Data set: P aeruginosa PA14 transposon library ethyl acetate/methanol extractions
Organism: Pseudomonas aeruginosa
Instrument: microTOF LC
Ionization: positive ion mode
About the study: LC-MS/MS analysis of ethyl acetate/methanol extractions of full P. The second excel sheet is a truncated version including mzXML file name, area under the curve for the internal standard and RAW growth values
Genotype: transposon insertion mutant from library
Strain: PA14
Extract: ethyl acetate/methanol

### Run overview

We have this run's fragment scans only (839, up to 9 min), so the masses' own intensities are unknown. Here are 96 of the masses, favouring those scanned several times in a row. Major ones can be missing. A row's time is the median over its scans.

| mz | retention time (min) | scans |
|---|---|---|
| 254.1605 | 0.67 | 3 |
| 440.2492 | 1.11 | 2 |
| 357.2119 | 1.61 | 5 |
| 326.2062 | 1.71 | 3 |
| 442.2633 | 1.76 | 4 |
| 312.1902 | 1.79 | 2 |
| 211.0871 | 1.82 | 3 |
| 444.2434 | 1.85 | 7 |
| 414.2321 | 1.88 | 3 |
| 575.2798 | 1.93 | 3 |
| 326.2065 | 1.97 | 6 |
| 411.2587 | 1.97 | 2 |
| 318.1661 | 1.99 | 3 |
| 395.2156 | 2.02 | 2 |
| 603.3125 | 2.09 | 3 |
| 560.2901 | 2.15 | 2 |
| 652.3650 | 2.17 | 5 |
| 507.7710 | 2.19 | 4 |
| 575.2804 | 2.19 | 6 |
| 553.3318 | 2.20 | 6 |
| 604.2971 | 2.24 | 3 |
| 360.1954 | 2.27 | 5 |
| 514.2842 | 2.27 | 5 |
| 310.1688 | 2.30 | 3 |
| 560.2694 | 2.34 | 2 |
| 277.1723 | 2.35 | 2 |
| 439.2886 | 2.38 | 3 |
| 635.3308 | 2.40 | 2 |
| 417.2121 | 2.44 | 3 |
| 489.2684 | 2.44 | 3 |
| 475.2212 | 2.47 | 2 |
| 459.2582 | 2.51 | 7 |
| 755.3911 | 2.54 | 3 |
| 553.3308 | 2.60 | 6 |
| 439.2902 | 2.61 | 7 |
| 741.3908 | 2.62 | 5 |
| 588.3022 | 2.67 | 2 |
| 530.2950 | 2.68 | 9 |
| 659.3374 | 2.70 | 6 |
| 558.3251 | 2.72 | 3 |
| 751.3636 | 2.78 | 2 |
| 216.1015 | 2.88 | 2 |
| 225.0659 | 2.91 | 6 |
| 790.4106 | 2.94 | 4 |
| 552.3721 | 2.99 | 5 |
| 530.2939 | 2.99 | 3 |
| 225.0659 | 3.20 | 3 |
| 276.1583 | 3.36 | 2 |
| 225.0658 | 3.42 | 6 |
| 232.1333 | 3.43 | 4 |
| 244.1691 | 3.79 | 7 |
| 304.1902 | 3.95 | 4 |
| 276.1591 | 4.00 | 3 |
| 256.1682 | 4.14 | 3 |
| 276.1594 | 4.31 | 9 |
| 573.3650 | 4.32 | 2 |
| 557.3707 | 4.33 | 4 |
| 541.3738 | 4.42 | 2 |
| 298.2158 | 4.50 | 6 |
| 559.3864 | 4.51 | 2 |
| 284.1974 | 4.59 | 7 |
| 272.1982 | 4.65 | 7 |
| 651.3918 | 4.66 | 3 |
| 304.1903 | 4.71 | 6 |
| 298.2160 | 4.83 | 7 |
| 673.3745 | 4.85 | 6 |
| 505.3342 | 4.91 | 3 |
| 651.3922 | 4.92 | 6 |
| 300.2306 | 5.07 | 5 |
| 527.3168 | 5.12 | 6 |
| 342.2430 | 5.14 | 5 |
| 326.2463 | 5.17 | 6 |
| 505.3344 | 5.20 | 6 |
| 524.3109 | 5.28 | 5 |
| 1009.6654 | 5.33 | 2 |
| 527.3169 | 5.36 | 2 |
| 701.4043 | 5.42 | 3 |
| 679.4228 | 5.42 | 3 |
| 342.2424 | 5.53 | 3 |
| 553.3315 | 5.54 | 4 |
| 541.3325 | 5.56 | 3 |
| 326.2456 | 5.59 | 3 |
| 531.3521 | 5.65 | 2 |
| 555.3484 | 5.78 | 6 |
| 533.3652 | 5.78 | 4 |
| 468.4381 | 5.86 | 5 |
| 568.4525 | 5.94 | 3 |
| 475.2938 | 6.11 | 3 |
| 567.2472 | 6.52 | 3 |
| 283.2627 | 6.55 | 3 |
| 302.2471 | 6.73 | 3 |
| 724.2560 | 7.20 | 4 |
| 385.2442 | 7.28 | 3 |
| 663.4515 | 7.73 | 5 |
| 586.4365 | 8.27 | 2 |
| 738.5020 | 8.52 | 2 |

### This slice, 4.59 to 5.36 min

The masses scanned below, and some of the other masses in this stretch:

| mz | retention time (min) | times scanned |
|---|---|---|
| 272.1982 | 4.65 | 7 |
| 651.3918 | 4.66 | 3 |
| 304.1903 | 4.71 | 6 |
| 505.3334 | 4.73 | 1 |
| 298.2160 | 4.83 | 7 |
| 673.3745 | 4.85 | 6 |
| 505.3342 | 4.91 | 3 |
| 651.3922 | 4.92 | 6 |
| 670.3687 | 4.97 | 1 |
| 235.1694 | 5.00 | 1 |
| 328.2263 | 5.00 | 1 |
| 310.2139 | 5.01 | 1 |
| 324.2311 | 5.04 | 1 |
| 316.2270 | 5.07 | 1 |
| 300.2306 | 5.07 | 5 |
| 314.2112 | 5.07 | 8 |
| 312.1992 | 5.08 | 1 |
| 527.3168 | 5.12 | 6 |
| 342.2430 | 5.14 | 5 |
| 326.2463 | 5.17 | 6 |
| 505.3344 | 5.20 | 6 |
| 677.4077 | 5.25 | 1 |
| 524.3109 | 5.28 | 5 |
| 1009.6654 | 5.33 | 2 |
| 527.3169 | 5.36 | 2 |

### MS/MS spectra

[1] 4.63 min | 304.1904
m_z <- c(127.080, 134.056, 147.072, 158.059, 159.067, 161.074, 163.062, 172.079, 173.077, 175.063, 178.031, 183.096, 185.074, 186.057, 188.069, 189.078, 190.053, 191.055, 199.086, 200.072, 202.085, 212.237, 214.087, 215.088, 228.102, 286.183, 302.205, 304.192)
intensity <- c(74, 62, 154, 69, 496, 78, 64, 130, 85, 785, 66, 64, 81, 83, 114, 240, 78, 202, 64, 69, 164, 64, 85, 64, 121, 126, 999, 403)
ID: Best ion formula, uncertain: C18H26NO3+.
Peaks: 158.059 C10H8NO+; 188.069 C11H10NO2+; 202.085 C12H12NO2+; 286.183 C18H24NO2+ (H2O lost); 304.192 C18H26NO3+ precursor

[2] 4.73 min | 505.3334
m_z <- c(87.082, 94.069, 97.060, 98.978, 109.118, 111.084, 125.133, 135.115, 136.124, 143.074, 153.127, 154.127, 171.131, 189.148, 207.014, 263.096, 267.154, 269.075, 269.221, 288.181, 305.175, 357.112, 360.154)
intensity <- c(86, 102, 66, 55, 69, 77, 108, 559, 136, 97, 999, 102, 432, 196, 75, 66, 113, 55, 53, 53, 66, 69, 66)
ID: Tentatively Rha-C10-C10, CCCCCCCC(CC(=O)O)OC(=O)CC(CCCCCCC)OC1OC(C)C(O)C(O)C1O or a related isomer (C26H48O9, [M+H]+). Likely class: Fatty Acyls.
Peaks: 125.133 C9H17+; 153.127 C10H17O+; 189.148 C10H21O3+; 207.014 C6H7O8+

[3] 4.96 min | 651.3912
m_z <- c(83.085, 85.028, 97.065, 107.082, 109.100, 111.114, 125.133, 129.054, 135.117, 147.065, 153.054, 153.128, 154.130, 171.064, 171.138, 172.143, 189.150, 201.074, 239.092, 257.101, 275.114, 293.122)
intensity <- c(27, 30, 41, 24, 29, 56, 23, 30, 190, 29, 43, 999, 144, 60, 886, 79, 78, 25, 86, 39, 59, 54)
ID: Tentatively Rha-Rha-C10-C10, CCCCCCCC(CC(=O)O)OC(=O)CC(CCCCCCC)OC1OC(C)C(O)C(O)C1OC1OC(C)C(O)C(O)C1O or a related isomer (C32H58O13, [M+H]+). Likely class: Fatty Acyls.
Peaks: 97.065 C6H9O+; 135.117 C10H15+; 153.054 C8H9O3+; 153.128 C10H17O+; 171.064 C8H11O4+; 171.138 C10H19O2+; 189.150 C10H21O3+; 239.092 C12H15O5+; 275.114 C12H19O7+; 293.122 C12H21O8+

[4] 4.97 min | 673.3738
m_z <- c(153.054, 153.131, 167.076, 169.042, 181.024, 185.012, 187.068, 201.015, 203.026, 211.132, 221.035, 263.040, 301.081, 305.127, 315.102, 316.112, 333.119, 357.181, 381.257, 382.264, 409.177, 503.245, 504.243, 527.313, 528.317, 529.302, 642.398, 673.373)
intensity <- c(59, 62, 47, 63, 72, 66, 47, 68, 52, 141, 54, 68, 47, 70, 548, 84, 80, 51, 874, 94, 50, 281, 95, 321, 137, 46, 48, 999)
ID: Elutes with scan 3, and the two masses fit one molecule, C32H58O13, as [M+H]+ there and [M+Na]+ here. Tentatively Rha-Rha-C10-C10, CCCCCCCC(CC(=O)O)OC(=O)CC(CCCCCCC)OC1OC(C)C(O)C(O)C1OC1OC(C)C(O)C(O)C1O or a related isomer (C32H58O13, [M+Na]+). Likely class: Fatty Acyls.
Peaks: 381.257 C20H38NaO5+; 673.373 C32H58NaO13+ precursor

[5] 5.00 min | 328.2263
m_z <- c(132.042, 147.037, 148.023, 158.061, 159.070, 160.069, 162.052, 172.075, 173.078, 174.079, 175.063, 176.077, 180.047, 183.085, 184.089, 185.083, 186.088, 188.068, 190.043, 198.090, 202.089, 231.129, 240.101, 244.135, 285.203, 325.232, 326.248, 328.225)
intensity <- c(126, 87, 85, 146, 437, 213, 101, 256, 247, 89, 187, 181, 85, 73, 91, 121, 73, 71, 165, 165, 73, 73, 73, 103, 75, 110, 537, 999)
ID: Best ion formula, uncertain: C21H30NO2+.

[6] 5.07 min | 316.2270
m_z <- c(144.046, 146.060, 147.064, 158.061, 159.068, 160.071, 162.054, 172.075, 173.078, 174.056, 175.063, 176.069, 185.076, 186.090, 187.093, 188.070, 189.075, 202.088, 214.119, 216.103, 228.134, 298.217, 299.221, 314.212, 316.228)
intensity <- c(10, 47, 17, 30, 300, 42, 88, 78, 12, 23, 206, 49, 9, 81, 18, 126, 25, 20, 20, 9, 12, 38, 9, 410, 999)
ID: C20H30NO2+; most likely C20H29NO2 as [M+H]+. No structure assigned. Likely class: Quinolines and derivatives.
Ranked candidates for C20H29NO2 [M+H]+: 1-hydroxy-2-undecylquinolin-4-one, CCCCCCCCCCCc1cc(=O)c2ccccc2n1O 50%; 3-hydroxy-2-undecyl-1H-quinolin-4-one, CCCCCCCCCCCc1[nH]c2ccccc2c(=O)c1O 7%; 2-decyl-1-hydroxy-3-methylquinolin-4-one, CCCCCCCCCCc1c(C)c(=O)c2ccccc2n1O 4%; none of these 39%
Peaks: 146.060 C9H8NO+; 158.061 C10H8NO+; 162.054 C9H8NO2+; 172.075 C11H10NO+; 174.056 C10H8NO2+; 186.090 C12H12NO+; 188.070 C11H10NO2+; 202.088 C12H12NO2+; 298.217 C20H28NO+ (H2O lost); 316.228 C20H30NO2+ precursor

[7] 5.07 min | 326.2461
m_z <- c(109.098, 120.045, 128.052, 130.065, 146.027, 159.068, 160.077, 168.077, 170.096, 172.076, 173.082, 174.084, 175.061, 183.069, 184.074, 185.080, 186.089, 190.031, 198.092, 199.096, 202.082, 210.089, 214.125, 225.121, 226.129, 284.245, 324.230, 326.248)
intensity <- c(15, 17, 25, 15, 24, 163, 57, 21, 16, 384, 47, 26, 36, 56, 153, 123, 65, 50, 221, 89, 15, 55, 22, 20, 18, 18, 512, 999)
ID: C22H32NO+; most likely C22H31NO as [M+H]+. No structure assigned. Likely class: Quinolines and derivatives.
Peaks: 160.077 C10H10NO+; 172.076 C11H10NO+; 198.092 C13H12NO+; 214.125 C14H16NO+; 326.248 C22H32NO+ precursor

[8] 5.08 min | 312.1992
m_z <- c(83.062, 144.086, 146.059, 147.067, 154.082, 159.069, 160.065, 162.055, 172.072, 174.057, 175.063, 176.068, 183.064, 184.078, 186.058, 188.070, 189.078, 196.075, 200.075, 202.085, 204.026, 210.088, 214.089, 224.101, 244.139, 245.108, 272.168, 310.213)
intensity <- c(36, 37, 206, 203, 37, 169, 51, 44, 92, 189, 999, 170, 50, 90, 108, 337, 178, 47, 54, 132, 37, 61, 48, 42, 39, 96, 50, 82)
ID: Best ion formula, uncertain: C20H26NO2+. A better scan would help confirm this.
Peaks: 146.059 C9H8NO+; 162.055 C9H8NO2+; 174.057 C10H8NO2+; 188.070 C11H10NO2+; 196.075 C13H10NO+; 202.085 C12H12NO2+

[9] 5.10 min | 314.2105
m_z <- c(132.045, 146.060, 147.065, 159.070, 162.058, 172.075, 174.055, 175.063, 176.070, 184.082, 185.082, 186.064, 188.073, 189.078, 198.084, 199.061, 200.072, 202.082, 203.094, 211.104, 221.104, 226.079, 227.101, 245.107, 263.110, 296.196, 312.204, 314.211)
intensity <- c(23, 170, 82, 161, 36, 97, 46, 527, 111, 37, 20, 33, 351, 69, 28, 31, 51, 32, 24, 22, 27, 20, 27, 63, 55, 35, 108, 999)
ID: C20H28NO2+; most likely C20H27NO2 as [M+H]+. No structure assigned. A better scan would help confirm this.
Ranked candidates for C20H27NO2 [M+H]+: 1-hydroxy-2-[(Z)-undec-4-enyl]quinolin-4-one, CCCCCCC=CCCCc1cc(=O)c2ccccc2n1O 28%; 1-methoxy-3-methyl-2-[(E)-non-2-enyl]quinolin-4-one, CCCCCCC=CCc1c(C)c(=O)c2ccccc2n1OC 5%; none of these 67%
Peaks: 132.045 C8H6NO+; 146.060 C9H8NO+; 172.075 C11H10NO+; 174.055 C10H8NO2+; 176.070 C10H10NO2+; 188.073 C11H10NO2+; 200.072 C12H10NO2+

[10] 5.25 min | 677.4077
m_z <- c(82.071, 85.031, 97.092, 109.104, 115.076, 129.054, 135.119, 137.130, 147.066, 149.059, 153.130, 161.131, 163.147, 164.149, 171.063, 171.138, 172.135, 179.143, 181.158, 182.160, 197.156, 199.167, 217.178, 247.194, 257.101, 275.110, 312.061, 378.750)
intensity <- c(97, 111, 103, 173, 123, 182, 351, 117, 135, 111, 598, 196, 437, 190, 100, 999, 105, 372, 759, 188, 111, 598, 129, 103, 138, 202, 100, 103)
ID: Best ion formula, uncertain: C34H61O13+. A better scan would help confirm this.
Ranked candidates for C34H60O13 [M+H]+: CCCCCC=CCCC(CC(=O)OC(CCCCCCC)CC(=O)O)OC1OC(C)C(O)C(O)C1OC1OC(C)C(O)C(O)C1O 19%; CCCCCCC=CCC(CC(=O)O)OC(=O)CC(CCCCCCC)OC1OC(C)C(O)C(O)C1OC1OC(C)C(O)C(O)C1O 10%; none of these 71%
Peaks: 115.076 C6H11O2+; 129.054 C6H9O3+; 147.066 C6H11O4+; 149.059 C9H9O2+; 161.131 C12H17+; 163.147 C12H19+; 171.063 C8H11O4+; 171.138 C10H19O2+; 179.143 C12H19O+; 181.158 C12H21O+; 197.156 C12H21O2+; 199.167 C12H23O2+; 217.178 C12H25O3+; 257.101 C12H17O6+

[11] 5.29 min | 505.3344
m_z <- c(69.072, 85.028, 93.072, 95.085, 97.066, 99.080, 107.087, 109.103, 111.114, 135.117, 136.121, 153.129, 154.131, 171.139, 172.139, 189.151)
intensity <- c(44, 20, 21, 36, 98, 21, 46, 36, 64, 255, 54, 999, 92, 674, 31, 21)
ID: Likely Rha-C10-C10, CCCCCCCC(CC(=O)O)OC(=O)CC(CCCCCCC)OC1OC(C)C(O)C(O)C1O or a close isomer (C26H48O9, [M+H]+). Likely class: Fatty Acyls.
Peaks: 97.066 C6H9O+; 107.087 C8H11+; 135.117 C10H15+; 153.129 C10H17O+; 171.139 C10H19O2+

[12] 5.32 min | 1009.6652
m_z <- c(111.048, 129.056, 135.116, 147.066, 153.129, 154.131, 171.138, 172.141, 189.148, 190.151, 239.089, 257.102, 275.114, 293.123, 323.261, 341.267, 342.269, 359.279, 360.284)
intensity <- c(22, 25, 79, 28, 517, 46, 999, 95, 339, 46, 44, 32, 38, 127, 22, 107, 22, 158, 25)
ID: Best ion formula, uncertain: C52H97O18+.
Peaks: 135.116 C10H15+; 153.129 C10H17O+; 171.138 C10H19O2+; 189.148 C10H21O3+; 239.089 C12H15O5+; 293.123 C12H21O8+; 341.267 C20H37O4+; 359.279 C20H39O5+

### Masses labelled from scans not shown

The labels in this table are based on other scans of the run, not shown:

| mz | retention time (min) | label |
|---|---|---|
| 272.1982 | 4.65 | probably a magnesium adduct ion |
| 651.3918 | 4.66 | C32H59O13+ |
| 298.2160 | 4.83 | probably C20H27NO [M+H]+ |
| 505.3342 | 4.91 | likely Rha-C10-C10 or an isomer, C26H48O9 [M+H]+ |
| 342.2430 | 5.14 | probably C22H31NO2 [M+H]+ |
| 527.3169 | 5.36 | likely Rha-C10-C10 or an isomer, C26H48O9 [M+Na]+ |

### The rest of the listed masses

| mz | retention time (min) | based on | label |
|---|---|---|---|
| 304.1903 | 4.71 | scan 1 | tentatively C18H26NO3+ |
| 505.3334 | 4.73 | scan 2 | tentatively Rha-C10-C10 or an isomer, C26H48O9 [M+H]+ |
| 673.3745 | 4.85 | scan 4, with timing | probably [M+Na]+ of the molecule that gives 651.3922 (tentatively Rha-Rha-C10-C10 or an isomer) |
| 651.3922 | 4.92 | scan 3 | tentatively Rha-Rha-C10-C10 or an isomer, C32H58O13 [M+H]+ |
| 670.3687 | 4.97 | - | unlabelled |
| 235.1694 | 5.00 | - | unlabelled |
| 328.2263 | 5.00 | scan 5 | tentatively C21H30NO2+ |
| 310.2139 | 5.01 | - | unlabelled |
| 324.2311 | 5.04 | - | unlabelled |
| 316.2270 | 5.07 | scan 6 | probably C20H29NO2 [M+H]+ |
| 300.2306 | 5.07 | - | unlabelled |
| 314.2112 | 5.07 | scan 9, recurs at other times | probably C20H27NO2 [M+H]+ (perhaps background, or a peak's tail) |
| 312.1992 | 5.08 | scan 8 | tentatively C20H26NO2+ |
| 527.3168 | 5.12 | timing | probably [M+Na]+ of the molecule that gives 505.3344 (likely Rha-C10-C10 or an isomer) |
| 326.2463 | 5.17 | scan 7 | probably C22H31NO [M+H]+ |
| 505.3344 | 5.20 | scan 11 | likely Rha-C10-C10 or an isomer, C26H48O9 [M+H]+ |
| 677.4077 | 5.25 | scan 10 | tentatively C34H61O13+ |
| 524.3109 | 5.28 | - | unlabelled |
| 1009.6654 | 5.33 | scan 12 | tentatively C52H97O18+ |

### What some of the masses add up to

- At 4.92 min, 2 masses probably come from one molecule, tentatively Rha-Rha-C10-C10 or an isomer (C32H58O13): 651.3922 [M+H]+ and 673.3745 [M+Na]+.
- At 5.20 min, 2 masses probably come from one molecule, likely Rha-C10-C10 or an isomer (C26H48O9): 505.3344 [M+H]+ and 527.3168 [M+Na]+.